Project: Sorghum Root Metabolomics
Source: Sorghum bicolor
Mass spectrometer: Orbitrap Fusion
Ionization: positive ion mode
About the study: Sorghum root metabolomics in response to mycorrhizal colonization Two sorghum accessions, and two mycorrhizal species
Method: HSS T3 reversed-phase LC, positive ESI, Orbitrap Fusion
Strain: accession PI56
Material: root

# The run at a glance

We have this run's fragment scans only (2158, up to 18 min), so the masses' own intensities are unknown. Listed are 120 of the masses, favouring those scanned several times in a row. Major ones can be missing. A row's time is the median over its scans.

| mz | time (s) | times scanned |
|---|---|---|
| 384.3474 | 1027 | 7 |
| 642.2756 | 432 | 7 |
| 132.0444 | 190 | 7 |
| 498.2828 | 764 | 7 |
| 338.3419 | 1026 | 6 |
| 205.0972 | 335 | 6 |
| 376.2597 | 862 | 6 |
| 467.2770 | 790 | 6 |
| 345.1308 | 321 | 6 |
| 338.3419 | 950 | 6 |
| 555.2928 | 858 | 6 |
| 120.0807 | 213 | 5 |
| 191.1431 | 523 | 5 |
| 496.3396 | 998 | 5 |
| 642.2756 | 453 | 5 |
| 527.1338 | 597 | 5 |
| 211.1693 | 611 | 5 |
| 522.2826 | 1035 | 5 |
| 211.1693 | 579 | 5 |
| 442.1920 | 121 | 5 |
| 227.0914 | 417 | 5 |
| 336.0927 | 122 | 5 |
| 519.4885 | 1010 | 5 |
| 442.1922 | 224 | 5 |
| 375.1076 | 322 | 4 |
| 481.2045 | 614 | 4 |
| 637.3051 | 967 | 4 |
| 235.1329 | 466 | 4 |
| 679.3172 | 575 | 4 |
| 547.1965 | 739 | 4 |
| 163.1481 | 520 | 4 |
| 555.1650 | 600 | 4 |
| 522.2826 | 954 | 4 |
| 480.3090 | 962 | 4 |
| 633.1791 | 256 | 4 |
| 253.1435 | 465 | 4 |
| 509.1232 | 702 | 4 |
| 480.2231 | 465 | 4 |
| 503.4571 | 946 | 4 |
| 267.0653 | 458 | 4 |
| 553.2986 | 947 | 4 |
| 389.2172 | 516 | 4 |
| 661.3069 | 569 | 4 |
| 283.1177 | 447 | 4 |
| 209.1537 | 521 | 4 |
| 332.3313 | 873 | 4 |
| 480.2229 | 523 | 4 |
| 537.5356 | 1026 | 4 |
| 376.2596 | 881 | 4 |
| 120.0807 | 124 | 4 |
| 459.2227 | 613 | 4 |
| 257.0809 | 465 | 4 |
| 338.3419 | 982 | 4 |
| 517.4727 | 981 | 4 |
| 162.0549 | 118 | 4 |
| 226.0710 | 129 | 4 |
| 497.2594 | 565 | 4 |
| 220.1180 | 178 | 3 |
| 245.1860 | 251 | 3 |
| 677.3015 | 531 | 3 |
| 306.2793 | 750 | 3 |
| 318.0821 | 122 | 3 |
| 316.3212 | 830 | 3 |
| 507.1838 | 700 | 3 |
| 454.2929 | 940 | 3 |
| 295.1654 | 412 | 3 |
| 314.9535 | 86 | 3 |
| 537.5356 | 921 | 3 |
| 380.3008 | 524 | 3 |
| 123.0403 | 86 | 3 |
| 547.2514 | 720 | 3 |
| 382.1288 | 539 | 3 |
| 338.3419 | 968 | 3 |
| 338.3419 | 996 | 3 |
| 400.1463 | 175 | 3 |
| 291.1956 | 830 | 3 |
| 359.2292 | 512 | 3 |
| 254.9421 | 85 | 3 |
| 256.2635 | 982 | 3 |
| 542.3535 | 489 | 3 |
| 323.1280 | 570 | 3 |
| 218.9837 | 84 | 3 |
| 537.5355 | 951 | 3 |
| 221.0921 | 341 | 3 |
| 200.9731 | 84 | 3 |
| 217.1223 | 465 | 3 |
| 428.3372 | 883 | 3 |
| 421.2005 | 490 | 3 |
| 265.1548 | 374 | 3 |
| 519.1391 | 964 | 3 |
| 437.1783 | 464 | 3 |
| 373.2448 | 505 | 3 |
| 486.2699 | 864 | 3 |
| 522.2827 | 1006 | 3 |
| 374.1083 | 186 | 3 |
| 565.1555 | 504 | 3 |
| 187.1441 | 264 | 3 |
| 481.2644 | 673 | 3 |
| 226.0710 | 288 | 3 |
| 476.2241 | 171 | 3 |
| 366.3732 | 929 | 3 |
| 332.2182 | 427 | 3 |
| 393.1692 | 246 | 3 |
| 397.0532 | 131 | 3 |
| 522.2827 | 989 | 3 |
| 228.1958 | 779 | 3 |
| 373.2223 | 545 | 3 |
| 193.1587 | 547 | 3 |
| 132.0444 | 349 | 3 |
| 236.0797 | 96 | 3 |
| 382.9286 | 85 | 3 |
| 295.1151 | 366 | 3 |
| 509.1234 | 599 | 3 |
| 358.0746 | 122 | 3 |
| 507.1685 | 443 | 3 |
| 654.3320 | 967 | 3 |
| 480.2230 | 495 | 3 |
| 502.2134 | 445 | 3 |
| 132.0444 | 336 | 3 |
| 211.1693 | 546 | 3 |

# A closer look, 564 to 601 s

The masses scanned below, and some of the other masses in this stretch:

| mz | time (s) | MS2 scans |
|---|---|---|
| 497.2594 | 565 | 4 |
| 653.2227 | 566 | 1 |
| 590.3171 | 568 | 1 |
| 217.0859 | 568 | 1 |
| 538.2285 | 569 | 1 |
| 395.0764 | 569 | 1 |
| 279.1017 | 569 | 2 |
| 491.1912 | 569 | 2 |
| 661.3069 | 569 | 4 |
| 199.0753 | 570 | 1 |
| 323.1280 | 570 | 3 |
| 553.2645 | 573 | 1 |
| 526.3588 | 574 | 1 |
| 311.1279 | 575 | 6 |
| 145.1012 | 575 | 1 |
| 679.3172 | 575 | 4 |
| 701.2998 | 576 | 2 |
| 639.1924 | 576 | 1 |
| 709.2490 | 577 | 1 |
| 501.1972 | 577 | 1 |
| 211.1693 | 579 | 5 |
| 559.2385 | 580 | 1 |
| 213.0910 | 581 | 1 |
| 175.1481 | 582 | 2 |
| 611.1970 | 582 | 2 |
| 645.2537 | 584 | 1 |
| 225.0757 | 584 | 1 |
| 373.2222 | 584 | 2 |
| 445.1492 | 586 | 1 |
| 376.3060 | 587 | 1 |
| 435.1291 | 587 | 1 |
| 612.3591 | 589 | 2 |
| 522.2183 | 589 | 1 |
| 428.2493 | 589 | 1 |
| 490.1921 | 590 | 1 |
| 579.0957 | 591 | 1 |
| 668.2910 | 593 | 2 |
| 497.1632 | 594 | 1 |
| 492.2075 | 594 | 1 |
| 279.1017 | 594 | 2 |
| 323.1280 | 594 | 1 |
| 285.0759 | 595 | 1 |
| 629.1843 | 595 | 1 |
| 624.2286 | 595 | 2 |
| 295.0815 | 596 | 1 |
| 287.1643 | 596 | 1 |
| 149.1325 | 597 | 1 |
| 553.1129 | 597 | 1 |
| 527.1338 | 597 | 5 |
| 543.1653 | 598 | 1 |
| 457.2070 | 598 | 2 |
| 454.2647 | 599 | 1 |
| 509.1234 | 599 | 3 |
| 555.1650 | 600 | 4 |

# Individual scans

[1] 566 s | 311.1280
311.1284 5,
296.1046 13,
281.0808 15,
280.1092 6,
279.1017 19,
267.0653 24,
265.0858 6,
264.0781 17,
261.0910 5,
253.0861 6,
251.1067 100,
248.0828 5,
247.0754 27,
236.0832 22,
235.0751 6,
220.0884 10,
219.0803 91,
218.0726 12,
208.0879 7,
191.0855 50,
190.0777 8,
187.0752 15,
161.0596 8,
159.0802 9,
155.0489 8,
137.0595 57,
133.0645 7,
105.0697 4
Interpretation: Ion formula C19H19O4+; adduct and structure open. Estimated probability 1.00.
Peaks: 311.1284 C19H19O4+ precursor | 265.0858 C17H13O3+ (loss of C2H6O) | 264.0781 C17H12O3+• | 261.0910 C18H13O2+ | 251.1067 C17H15O2+ (loss of C2H4O2) | 247.0754 C17H11O2+ | 236.0832 C16H12O2+• | 235.0751 C16H11O2+ (loss of C3H8O2) | 219.0803 C16H11O+ (loss of C3H8O3) | 218.0726 C16H10O+• | 191.0855 C15H11+ (loss of C4H8O4) | 187.0752 C12H11O2+ (loss of C7H8O2) | 161.0596 C10H9O2+ (loss of C9H10O2) | 159.0802 C11H11O+ (loss of C8H8O3) | 155.0489 C11H7O+ (loss of C8H12O3) | 137.0595 C8H9O2+ (loss of C11H10O2) | 133.0645 C9H9O+ (loss of C10H10O3) | 105.0697 C8H9+

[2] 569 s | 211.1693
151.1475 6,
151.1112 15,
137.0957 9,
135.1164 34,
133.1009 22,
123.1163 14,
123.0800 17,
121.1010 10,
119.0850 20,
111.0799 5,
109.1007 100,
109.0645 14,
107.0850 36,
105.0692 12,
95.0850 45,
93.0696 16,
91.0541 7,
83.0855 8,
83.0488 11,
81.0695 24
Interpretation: Ion formula C13H23O2+; adduct and structure open. Estimated probability 1.00.
Peaks: 151.1475 C11H19+ (loss of C2H4O2) | 151.1112 C10H15O+ (loss of C3H8O) | 137.0957 C9H13O+ (loss of C4H10O) | 135.1164 C10H15+ (loss of C3H8O2) | 133.1009 C10H13+ | 123.1163 C9H15+ (loss of C4H8O2) | 123.0800 C8H11O+ (loss of C5H12O) | 121.1010 C9H13+ (loss of C4H10O2) | 111.0799 C7H11O+ (loss of C6H12O) | 109.1007 C8H13+ (loss of C5H10O2) | 109.0645 C7H9O+ (loss of C6H14O) | 107.0850 C8H11+ (loss of C5H12O2) | 105.0692 C8H9+ | 95.0850 C7H11+ (loss of C6H12O2) | 93.0696 C7H9+ (loss of C6H14O2) | 91.0541 C7H7+ | 83.0855 C6H11+ (loss of C7H12O2) | 83.0488 C5H7O+ (loss of C8H16O) | 81.0695 C6H9+ (loss of C7H14O2)

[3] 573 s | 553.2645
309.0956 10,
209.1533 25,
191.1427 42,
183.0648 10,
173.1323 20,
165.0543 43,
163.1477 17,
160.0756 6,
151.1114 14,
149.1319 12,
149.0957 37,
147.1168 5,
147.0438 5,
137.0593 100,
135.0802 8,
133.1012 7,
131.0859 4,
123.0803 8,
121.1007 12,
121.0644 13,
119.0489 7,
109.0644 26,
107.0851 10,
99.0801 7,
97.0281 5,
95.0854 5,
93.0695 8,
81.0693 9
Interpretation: Ion formula C28H41O11+; adduct and structure open. Estimated probability 0.95.
Peaks: 309.0956 C15H17O7+ | 209.1533 C13H21O2+ | 191.1427 C13H19O+ | 183.0648 C9H11O4+ | 173.1323 C13H17+ | 165.0543 C9H9O3+ | 163.1477 C12H19+ | 151.1114 C10H15O+ | 149.1319 C11H17+ | 149.0957 C10H13O+ | 147.1168 C11H15+ | 147.0438 C9H7O2+ | 137.0593 C8H9O2+ | 135.0802 C9H11O+ | 133.1012 C10H13+ | 131.0859 C10H11+ | 123.0803 C8H11O+ | 121.1007 C9H13+ | 121.0644 C8H9O+ | 119.0489 C8H7O+ | 109.0644 C7H9O+ | 107.0851 C8H11+ | 99.0801 C6H11O+ | 97.0281 C5H5O2+ | 95.0854 C7H11+ | 93.0695 C7H9+ | 81.0693 C6H9+

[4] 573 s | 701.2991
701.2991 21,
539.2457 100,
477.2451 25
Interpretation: C31H50NaO16+; most likely C31H50O16 as [M+Na]+. No structure assigned. Estimated probability 0.99.

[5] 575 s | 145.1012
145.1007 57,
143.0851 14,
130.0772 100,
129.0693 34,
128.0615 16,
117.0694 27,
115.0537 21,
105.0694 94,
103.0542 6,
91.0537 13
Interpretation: Ion formula C11H13+; adduct and structure open. Estimated probability 1.00.
Peaks: 145.1007 C11H13+ precursor | 130.0772 C10H10+• | 129.0693 C10H9+ (loss of CH4) | 117.0694 C9H9+ (loss of C2H4) | 115.0537 C9H7+ (loss of C2H6) | 105.0694 C8H9+ (loss of C3H4) | 103.0542 C8H7+ (loss of C3H6) | 91.0537 C7H7+ (loss of C4H6)

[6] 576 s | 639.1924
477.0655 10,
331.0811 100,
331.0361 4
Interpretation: Ion formula C29H35O16+; adduct and structure open.

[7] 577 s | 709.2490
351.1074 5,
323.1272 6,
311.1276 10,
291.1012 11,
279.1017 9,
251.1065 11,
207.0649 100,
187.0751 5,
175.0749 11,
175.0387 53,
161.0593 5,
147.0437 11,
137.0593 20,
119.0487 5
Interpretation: Ion formula C37H41O14+; adduct and structure open. Estimated probability 0.96.
Peaks: 323.1272 C20H19O4+ | 311.1276 C19H19O4+ | 291.1012 C19H15O3+ | 251.1065 C17H15O2+ | 207.0649 C11H11O4+ | 187.0751 C12H11O2+ | 175.0749 C11H11O2+ | 175.0387 C10H7O3+ | 161.0593 C10H9O2+ | 147.0437 C9H7O2+ | 137.0593 C8H9O2+ | 119.0487 C8H7O+

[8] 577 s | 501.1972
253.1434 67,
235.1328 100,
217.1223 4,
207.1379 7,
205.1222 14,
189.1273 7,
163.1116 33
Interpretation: Ion formula C23H33O12+; adduct and structure open. Estimated probability 0.97.
Peaks: 253.1434 C14H21O4+ | 235.1328 C14H19O3+ | 217.1223 C14H17O2+ | 207.1379 C13H19O2+ | 205.1222 C13H17O2+ | 189.1273 C13H17O+ | 163.1116 C11H15O+

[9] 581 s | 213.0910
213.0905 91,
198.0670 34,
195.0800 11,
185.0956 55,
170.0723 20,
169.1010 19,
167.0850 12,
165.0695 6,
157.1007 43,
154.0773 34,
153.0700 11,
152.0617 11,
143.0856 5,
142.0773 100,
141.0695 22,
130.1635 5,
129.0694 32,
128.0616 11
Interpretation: Ion formula C14H13O2+; adduct and structure open. Estimated probability 1.00.
Peaks: 213.0905 C14H13O2+ precursor | 198.0670 C13H10O2+• | 195.0800 C14H11O+ (loss of H2O) | 185.0956 C13H13O+ (loss of CO) | 170.0723 C12H10O+• | 169.1010 C13H13+ (loss of CO2) | 167.0850 C13H11+ (loss of CH2O2) | 165.0695 C13H9+ (loss of CH4O2) | 157.1007 C12H13+ (loss of C2O2) | 154.0773 C12H10+• | 153.0700 C12H9+ (loss of C2H4O2) | 152.0617 C12H8+• | 143.0856 C11H11+ (loss of C3H2O2) | 142.0773 C11H10+• | 141.0695 C11H9+ (loss of C3H4O2) | 129.0694 C10H9+ (loss of C4H4O2) | 128.0616 C10H8+•

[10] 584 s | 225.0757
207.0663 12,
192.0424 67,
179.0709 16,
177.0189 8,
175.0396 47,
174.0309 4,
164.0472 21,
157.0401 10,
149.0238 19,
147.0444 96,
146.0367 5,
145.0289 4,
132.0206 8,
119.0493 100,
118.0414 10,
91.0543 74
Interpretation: Ion formula C11H13O5+; adduct and structure open. Another ion of the same compound would help confirm this. Estimated probability 0.98.
Peaks: 147.0444 C9H7O2+ (loss of C2H6O3) | 119.0493 C8H7O+ (loss of C3H6O4) | 118.0414 C8H6O+• | 91.0543 C7H7+ (loss of C4H6O5)

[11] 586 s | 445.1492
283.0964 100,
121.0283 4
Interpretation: Ion formula probably C23H25O9+. Estimated probability 0.77.
Chance of each structure for C23H24O9 [M+H]+: EiM07-15903, COc1ccc(-c2cc(=O)oc3c(C)c(OC4OC(CO)C(O)C(O)C4O)ccc23)cc1: 11% | something else: 89%
Peaks: 283.0964 C17H15O4+ (loss of C6H10O5) | 121.0283 C7H5O2+

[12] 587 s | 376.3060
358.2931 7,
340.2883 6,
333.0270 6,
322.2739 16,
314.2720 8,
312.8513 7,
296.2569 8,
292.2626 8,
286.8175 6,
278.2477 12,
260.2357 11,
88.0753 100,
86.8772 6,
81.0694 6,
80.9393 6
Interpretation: C20H42NO5+; most likely C20H41NO5 as [M+H]+. No structure assigned. Estimated probability 0.94.
Peaks: 358.2931 C20H40NO4+ (loss of H2O) | 296.2569 C18H34NO2+ | 292.2626 C19H34NO+ | 278.2477 C18H32NO+ | 260.2357 C18H30N+ | 88.0753 C4H10NO+ | 81.0694 C6H9+

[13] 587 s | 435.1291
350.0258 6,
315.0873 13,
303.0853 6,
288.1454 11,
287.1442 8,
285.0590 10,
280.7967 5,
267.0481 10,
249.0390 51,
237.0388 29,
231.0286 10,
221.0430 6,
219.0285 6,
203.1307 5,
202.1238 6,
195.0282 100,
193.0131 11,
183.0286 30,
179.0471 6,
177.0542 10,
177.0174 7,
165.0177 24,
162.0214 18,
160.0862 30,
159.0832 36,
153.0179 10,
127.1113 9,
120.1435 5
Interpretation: C21H23O10+; most likely C21H22O10 as [M+H]+. No structure assigned. Estimated probability 0.90.
Peaks: 303.0853 C16H15O6+ (loss of C5H8O4) | 285.0590 C12H13O8+ (loss of C9H10O2) | 267.0481 C12H11O7+ (loss of C9H12O3) | 249.0390 C12H9O6+ (loss of C9H14O4) | 237.0388 C11H9O6+ (loss of C10H14O4) | 231.0286 C12H7O5+ | 221.0430 C11H9O5+ | 219.0285 C11H7O5+ | 195.0282 C9H7O5+ | 193.0131 C9H5O5+ | 183.0286 C8H7O5+ | 177.0542 C10H9O3+ | 177.0174 C9H5O4+ | 165.0177 C8H5O4+ | 153.0179 C7H5O4+ | 127.1113 C8H15O+

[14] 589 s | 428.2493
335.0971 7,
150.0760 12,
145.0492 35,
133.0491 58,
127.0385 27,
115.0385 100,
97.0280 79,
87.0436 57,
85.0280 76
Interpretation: C18H38NO10+; most likely C18H34O10 as [M+NH4]+. No structure assigned. Estimated probability 0.97. Likely class: Fatty Acyls.
Peaks: 150.0760 C5H12NO4+ | 145.0492 C6H9O4+ | 133.0491 C5H9O4+ | 127.0385 C6H7O3+ | 115.0385 C5H7O3+ | 97.0280 C5H5O2+ | 87.0436 C4H7O2+ | 85.0280 C4H5O2+

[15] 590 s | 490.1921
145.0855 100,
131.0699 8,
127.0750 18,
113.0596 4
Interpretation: C21H32NO12+; most likely C21H28O12 as [M+NH4]+. No structure assigned. Estimated probability 0.89.
Peaks: 145.0855 C7H13O3+ | 131.0699 C6H11O3+ | 127.0750 C7H11O2+ | 113.0596 C6H9O2+

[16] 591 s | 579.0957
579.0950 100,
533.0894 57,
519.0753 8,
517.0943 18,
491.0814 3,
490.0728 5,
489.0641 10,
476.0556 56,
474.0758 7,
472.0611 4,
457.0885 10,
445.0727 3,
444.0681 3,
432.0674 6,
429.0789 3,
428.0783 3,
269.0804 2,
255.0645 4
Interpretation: Formula candidates: C23H24NaO16+, score 0.89. If right, neutral C23H24O16, [M+Na]+. If C23H24NaO16+: fragment formulas: 533.0894 C22H22NaO14+, 519.0753 C23H19O14+, 517.0943 C22H22NaO13+, 491.0814 C22H19O13+, 489.0641 C22H17O13+, 445.0727 C19H18NaO11+, 429.0789 C21H17O10+, 269.0804 C16H13O4+, 255.0645 C15H11O4+. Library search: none.

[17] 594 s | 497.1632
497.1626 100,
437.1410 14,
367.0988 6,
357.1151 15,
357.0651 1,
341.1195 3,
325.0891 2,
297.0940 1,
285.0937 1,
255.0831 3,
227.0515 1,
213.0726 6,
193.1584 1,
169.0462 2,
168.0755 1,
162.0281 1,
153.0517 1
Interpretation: C21H30NaO12+; most likely C21H30O12 as [M+Na]+. No structure assigned. Estimated probability 0.99.
Peaks: 497.1626 C21H30NaO12+ precursor | 437.1410 C19H26NaO10+ (loss of C2H4O2) | 367.0988 C15H20NaO9+ (loss of C6H10O3) | 357.1151 C14H22NaO9+ (loss of C7H8O3) | 341.1195 C14H22NaO8+ (loss of C7H8O4) | 325.0891 C13H18NaO8+ (loss of C8H12O4) | 297.0940 C12H18NaO7+ | 285.0937 C11H18NaO7+ | 255.0831 C10H16NaO6+ | 227.0515 C8H12NaO6+ | 213.0726 C8H14NaO5+ | 193.1584 C13H21O+ | 169.0462 C6H10NaO4+ | 153.0517 C6H10NaO3+

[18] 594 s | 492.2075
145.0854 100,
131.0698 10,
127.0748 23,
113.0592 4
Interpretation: Appears at about the same time as scan 17, and the two masses fit one molecule, C21H30O12, as [M+Na]+ there and [M+NH4]+ here. That would make the ion C21H34NO12+.
Peaks: 145.0854 C7H13O3+ | 131.0698 C6H11O3+ | 127.0748 C7H11O2+ | 113.0592 C6H9O2+

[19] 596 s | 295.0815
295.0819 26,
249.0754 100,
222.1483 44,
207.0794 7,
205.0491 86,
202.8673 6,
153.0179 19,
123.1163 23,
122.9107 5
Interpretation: C14H15O7+; most likely C14H14O7 as [M+H]+. No structure assigned. Estimated probability 0.95.
Chance of each structure for C14H14O7 [M+H]+: O=C(O)C(O)CCCc1cc(=O)c2c(O)cc(O)cc2o1 (in silico): 15% | something else: 85%
Peaks: 295.0819 C14H15O7+ precursor | 249.0754 C13H13O5+ (loss of CH2O2) | 205.0491 C11H9O4+ (loss of C3H6O3) | 153.0179 C7H5O4+ (loss of C7H10O3)

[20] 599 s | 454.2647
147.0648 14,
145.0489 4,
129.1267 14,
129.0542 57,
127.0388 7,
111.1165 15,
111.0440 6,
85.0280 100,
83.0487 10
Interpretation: C20H40NO10+; most likely C20H36O10 as [M+NH4]+. No structure assigned. Estimated probability 0.99.
Chance of each structure for C20H36O10 [M+NH4]+: C=CC(CCCCC)OC1OC(COC2OC(C)C(O)C(O)C2O)C(O)C(O)C1O: 19% | something else: 81%
Peaks: 147.0648 C6H11O4+ | 145.0489 C6H9O4+ | 129.1267 C8H17O+ | 129.0542 C6H9O3+ | 127.0388 C6H7O3+ | 111.1165 C8H15+ | 111.0440 C6H7O2+ | 85.0280 C4H5O2+ | 83.0487 C5H7O+

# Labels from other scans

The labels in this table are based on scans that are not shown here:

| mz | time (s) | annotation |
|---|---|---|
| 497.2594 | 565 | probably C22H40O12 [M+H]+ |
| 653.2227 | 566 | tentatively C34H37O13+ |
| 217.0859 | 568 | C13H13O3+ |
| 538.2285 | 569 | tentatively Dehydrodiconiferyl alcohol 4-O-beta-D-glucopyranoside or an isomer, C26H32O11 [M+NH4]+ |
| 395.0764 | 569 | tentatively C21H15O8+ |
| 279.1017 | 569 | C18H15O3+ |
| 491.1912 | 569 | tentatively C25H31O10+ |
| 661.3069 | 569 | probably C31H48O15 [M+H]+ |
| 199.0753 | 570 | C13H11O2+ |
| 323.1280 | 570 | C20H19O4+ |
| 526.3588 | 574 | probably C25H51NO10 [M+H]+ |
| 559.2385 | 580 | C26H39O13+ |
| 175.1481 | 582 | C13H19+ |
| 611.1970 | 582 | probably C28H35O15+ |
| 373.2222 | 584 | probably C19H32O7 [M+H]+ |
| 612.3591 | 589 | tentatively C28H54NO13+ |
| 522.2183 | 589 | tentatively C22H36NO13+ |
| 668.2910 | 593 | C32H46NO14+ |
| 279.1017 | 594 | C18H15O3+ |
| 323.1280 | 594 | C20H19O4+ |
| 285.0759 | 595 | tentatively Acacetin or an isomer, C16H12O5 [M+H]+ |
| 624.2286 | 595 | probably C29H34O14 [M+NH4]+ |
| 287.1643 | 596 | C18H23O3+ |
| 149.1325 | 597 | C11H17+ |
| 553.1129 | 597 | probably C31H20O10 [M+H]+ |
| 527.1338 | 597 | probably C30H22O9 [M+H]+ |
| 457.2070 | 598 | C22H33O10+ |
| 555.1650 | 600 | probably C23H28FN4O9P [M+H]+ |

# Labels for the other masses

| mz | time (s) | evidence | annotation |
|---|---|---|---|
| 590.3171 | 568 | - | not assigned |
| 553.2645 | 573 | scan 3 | C28H41O11+ |
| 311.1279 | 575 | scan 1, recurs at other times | C19H19O4+ (perhaps background, or a peak's tail) |
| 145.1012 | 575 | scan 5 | C11H13+ |
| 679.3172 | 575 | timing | probably [M+H]+ of the molecule that gives 701.2998 (C31H50O16) |
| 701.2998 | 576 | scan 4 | probably C31H50O16 [M+Na]+ |
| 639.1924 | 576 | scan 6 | probably C29H35O16+ |
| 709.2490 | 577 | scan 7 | C37H41O14+ |
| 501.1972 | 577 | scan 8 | C23H33O12+ |
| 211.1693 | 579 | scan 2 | C13H23O2+ |
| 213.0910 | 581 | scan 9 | C14H13O2+ |
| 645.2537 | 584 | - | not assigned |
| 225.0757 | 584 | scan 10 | probably C11H13O5+ |
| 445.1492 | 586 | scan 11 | tentatively C23H25O9+ |
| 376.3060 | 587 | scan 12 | probably C20H41NO5 [M+H]+ |
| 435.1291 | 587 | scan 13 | probably C21H22O10 [M+H]+ |
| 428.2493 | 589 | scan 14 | probably C18H34O10 [M+NH4]+ |
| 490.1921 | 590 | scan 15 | probably C21H28O12 [M+NH4]+ |
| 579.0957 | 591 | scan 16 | not assigned |
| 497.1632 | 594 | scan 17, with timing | probably [M+Na]+ of the molecule that gives 492.2075 (C21H30O12) |
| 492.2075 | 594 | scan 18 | probably C21H30O12 [M+NH4]+ |
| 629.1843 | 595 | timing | probably [M+Na]+ of the molecule that gives 624.2286 (C29H34O14) |
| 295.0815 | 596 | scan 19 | probably C14H14O7 [M+H]+ |
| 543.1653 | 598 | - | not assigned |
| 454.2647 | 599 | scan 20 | probably C20H36O10 [M+NH4]+ |
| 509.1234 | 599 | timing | probably [M+H-H2O]+ of the molecule that gives 527.1338 (C30H22O9) |

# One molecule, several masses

- At 576 s, 2 masses probably come from one molecule, C31H50O16: 701.2998 [M+Na]+ and 679.3172 [M+H]+.
- At 594 s, 2 masses probably come from one molecule, C21H30O12: 492.2075 [M+NH4]+ and 497.1632 [M+Na]+.
- At 595 s, 2 masses probably come from one molecule, C29H34O14: 624.2286 [M+NH4]+ and 629.1843 [M+Na]+.
- At 597 s, 2 masses probably come from one molecule, C30H22O9: 527.1338 [M+H]+ and 509.1234 [M+H-H2O]+.